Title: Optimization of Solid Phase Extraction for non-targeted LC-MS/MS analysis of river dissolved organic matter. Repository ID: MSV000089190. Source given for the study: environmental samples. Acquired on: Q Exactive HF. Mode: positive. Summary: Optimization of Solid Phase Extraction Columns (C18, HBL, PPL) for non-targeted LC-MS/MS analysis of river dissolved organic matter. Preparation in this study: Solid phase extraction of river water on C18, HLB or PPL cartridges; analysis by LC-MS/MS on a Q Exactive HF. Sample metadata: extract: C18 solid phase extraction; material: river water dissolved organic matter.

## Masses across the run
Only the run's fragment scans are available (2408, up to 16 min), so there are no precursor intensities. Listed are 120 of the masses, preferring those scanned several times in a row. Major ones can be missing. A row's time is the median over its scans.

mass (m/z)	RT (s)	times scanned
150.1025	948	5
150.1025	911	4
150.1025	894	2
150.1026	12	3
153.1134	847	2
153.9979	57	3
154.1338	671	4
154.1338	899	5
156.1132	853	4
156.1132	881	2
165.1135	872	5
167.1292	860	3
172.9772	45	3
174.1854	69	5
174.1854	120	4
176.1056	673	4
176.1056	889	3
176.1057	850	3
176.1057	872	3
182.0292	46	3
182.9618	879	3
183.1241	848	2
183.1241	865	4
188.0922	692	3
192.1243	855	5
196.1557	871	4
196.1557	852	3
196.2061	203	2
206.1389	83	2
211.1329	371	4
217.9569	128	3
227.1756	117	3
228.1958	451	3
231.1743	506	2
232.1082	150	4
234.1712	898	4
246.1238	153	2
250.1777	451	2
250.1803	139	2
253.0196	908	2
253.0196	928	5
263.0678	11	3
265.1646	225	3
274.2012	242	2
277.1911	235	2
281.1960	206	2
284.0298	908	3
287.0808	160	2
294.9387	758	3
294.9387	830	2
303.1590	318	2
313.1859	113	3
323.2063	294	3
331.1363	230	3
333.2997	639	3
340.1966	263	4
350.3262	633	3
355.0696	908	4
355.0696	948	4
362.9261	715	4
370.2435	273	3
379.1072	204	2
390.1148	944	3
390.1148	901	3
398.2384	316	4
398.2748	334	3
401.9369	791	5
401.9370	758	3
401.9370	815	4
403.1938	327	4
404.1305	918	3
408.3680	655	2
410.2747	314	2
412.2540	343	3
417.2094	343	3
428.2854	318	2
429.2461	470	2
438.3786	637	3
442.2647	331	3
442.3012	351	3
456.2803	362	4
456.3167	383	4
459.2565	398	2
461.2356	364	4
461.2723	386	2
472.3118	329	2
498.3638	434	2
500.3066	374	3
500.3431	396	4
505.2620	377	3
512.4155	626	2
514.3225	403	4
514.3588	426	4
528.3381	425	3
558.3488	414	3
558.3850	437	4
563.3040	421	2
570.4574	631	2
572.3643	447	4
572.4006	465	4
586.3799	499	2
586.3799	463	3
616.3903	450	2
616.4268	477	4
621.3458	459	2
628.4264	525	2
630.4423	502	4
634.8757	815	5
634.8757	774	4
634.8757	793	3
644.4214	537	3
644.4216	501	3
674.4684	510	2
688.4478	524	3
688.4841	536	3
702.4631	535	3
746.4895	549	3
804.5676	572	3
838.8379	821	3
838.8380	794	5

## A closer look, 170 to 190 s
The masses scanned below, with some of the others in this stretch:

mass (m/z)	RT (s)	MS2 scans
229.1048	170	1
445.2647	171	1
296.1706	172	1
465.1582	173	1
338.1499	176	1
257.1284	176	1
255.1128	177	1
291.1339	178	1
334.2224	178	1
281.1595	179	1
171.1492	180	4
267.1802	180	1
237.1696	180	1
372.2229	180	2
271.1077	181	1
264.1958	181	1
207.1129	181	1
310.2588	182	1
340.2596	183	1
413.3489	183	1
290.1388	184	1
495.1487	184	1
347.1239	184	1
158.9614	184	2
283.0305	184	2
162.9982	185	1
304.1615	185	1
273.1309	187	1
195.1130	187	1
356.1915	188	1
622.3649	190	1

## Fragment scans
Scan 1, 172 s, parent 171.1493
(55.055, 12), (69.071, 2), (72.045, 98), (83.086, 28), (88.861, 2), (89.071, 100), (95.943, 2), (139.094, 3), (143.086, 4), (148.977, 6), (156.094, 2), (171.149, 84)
Ion C9H19N2O+, likely [M+H]+ of C9H18N2O; structure open.
Assigned peaks: 55.055: C4H7+ (loss of C5H12N2O); 72.045: C3H6NO+ (loss of C6H13N); 83.086: C6H11+ (loss of C3H8N2O); 89.071: C3H9N2O+ (loss of C6H10); 171.149: precursor
Ranked candidates for C9H18N2O [M+H]+: 3-Cyclohexyl-1,1-dimethylurea, CN(C)C(=O)NC1CCCCC1: 0.24; other: 0.76

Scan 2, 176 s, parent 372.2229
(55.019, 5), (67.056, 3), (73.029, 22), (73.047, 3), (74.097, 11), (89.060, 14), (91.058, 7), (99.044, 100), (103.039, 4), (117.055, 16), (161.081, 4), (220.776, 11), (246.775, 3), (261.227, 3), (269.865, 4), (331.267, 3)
Ion C15H34NO9+, likely [M+NH4]+ of C15H30O9; structure open. Class: Carboxylic acids and derivatives.
Assigned peaks: 55.019: C3H3O+; 73.029: C3H5O2+; 89.060: C4H9O2+; 99.044: C5H7O2+; 117.055: C5H9O3+

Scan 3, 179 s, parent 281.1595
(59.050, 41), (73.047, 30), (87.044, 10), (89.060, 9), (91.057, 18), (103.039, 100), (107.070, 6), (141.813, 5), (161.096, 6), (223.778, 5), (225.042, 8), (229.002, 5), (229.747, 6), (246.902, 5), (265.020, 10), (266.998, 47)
Ion C12H25O7+, likely [M+H]+ of C12H24O7; structure open.
Assigned peaks: 59.050: C3H7O+; 87.044: C4H7O2+ (loss of C8H18O5); 89.060: C4H9O2+ (loss of C8H16O5); 103.039: C4H7O3+ (loss of C8H18O4); 107.070: C4H11O3+ (loss of C8H14O4); 161.096: C11H13O+

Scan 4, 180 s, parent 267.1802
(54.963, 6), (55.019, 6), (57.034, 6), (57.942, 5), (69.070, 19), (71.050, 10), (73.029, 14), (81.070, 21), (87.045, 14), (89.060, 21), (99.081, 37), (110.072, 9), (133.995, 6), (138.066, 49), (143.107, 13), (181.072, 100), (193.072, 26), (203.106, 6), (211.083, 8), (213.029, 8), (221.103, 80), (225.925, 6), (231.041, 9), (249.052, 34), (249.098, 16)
Ion formula probably C12H27O6+. A better scan would help confirm this.

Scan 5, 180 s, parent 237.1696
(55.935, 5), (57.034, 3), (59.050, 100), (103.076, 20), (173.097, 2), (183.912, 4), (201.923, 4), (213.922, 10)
Ion C11H25O5+, likely [M+H]+ of C11H24O5; structure open. Class: Organooxygen compounds.
Assigned peaks: 59.050: C3H7O+ (loss of C8H18O4); 103.076: C5H11O2+ (loss of C6H14O3)

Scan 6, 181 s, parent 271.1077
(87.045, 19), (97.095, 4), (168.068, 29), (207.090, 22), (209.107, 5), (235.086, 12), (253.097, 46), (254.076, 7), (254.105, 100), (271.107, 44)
Ion C15H15N2O3+, likely [M+H]+ of C15H14N2O3; structure open.
Assigned peaks: 87.045: C4H7O2+ (loss of C11H8N2O); 168.068: C11H8N2+•; 209.107: C14H13N2+ (loss of CH2O3); 253.097: C15H13N2O2+ (loss of H2O); 254.105: C15H14N2O2+•; 271.107: precursor

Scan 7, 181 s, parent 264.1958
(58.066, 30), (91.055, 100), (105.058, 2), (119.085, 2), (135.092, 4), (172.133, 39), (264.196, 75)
Ion C16H26NO2+, likely [M]+ of C16H26NO2; structure open. Class: Benzene and substituted derivatives.
Assigned peaks: 58.066: C3H8N+; 91.055: C7H7+ (loss of C9H19NO2); 172.133: C9H18NO2+ (loss of C7H8); 264.196: precursor
Ranked candidates for C16H26NO2 [M]+: C[N+](C)(CCCCCCC(=O)O)Cc1ccccc1 (in silico): 0.18; other: 0.82

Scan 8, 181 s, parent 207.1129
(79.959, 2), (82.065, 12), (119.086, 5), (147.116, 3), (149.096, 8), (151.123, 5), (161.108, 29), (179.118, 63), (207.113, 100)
Composition C11H15N2O2+; not identified further.
Assigned peaks: 82.065: C5H8N+ (loss of C6H7NO2); 119.086: C9H11+ (loss of C2H4N2O2); 149.096: C10H13O+ (loss of CH2N2O); 151.123: C9H15N2+ (loss of C2O2); 161.108: C10H13N2+ (loss of CH2O2); 179.118: C10H15N2O+ (loss of CO); 207.113: precursor
Ranked candidates for C11H16N2O3 [M+H-H2O]+: O=C(O)C1CCCN1C(=O)C1=NCCCC1 (in silico): 0.13; other: 0.87

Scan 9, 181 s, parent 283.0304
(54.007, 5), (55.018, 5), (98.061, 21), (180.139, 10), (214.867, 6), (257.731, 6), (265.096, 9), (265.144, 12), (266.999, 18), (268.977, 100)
Reads as inorganic or metal-containing ion. A better scan would help confirm this.

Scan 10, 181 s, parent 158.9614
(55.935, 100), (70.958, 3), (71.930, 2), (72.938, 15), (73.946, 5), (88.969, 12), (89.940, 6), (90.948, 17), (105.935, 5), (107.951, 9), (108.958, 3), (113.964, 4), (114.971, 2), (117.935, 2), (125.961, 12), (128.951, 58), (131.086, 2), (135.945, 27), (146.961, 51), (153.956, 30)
Reads as salt cluster ion.

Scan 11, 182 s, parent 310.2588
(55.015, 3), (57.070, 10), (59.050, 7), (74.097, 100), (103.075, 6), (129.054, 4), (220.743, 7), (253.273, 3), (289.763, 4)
By mass alone: 103.075 C5H11O2+, 59.050 C3H7O+, 57.070 C4H9+. Formula: undetermined. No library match.

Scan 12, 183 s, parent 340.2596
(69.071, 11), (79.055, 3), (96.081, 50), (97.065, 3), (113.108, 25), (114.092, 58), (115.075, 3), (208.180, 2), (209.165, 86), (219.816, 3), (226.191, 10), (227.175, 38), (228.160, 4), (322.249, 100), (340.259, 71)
Composition C18H34N3O3+; not identified further. Class: Lactams.
Assigned peaks: 69.071: C5H9+; 96.081: C6H10N+; 113.108: C6H13N2+; 114.092: C6H12NO+; 209.165: C12H21N2O+ (loss of C6H13NO2); 226.191: C12H24N3O+ (loss of C6H10O2); 227.175: C12H23N2O2+ (loss of C6H11NO); 228.160: C12H22NO3+ (loss of C6H12N2); 322.249: C18H32N3O2+ (loss of H2O); 340.259: precursor

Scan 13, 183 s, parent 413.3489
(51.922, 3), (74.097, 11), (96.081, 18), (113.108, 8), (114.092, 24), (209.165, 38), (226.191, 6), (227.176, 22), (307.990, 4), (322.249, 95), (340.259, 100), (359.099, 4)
By mass alone: 114.092 C6H12NO+, 113.108 C6H13N2+, 96.081 C6H10N+. Tentative formulas, best first: C22H45N4O3+ 0.48. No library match.

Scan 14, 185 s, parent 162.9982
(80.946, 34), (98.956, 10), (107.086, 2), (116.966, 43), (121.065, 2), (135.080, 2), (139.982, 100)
Reads as inorganic or metal-containing ion.

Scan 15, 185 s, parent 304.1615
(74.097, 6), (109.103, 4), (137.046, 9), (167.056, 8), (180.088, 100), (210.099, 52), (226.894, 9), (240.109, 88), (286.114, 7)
Formula: undetermined. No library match.

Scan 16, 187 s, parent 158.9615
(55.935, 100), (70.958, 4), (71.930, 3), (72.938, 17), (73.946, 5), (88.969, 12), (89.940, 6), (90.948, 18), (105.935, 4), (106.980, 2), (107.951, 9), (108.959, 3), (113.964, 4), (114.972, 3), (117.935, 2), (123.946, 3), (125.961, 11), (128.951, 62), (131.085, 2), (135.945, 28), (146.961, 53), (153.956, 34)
Reads as salt cluster ion.

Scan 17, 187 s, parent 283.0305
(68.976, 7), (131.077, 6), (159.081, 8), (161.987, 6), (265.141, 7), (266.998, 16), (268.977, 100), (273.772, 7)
Reads as inorganic or metal-containing ion. A better scan would help confirm this.

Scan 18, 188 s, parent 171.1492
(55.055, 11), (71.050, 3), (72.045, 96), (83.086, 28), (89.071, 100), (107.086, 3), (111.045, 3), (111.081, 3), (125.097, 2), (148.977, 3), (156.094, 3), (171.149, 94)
Ion C9H19N2O+, likely [M+H]+ of C9H18N2O; structure open.
Assigned peaks: 55.055: C4H7+ (loss of C5H12N2O); 72.045: C3H6NO+ (loss of C6H13N); 83.086: C6H11+ (loss of C3H8N2O); 89.071: C3H9N2O+ (loss of C6H10); 171.149: precursor
Ranked candidates for C9H18N2O [M+H]+: 3-Cyclohexyl-1,1-dimethylurea, CN(C)C(=O)NC1CCCCC1: 0.24; other: 0.76

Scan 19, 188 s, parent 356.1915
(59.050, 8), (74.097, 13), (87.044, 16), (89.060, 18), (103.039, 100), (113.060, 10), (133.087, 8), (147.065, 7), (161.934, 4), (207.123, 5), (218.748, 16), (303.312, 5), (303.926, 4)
Ion C14H30NO9+, likely [M+NH4]+ of C14H26O9; structure open.
Assigned peaks: 59.050: C3H7O+; 87.044: C4H7O2+; 89.060: C4H9O2+; 103.039: C4H7O3+; 113.060: C6H9O2+; 133.087: C6H13O3+; 147.065: C6H11O4+; 207.123: C9H19O5+ (loss of C5H11NO4)

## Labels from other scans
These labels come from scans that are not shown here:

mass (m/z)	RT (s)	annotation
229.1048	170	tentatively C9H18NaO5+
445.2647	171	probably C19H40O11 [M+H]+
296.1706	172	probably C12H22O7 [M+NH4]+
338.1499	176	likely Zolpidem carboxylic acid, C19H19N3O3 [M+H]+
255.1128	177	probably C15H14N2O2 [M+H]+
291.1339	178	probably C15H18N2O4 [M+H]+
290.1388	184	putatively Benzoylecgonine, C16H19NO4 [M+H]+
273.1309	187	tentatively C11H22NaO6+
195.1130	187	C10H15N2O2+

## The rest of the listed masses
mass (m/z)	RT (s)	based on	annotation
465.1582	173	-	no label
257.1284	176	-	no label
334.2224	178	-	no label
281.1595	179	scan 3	probably C12H24O7 [M+H]+
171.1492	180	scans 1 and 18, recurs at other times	probably C9H18N2O [M+H]+ (perhaps background, or a peak's tail)
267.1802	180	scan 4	tentatively C12H27O6+
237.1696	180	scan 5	probably C11H24O5 [M+H]+
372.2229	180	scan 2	probably C15H30O9 [M+NH4]+
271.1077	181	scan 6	probably C15H14N2O3 [M+H]+
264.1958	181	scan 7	probably C16H26NO2 [M]+
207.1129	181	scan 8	C11H15N2O2+
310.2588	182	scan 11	no label
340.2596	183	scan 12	C18H34N3O3+
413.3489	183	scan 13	no label
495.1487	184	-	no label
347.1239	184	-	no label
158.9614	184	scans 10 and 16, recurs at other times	probably a salt cluster ion (perhaps background, or a peak's tail)
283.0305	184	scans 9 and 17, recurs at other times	probably an inorganic or metal-containing ion (perhaps background, or a peak's tail)
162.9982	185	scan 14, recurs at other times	probably an inorganic or metal-containing ion (perhaps background, or a peak's tail)
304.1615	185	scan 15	no label
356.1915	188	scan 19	probably C14H26O9 [M+NH4]+
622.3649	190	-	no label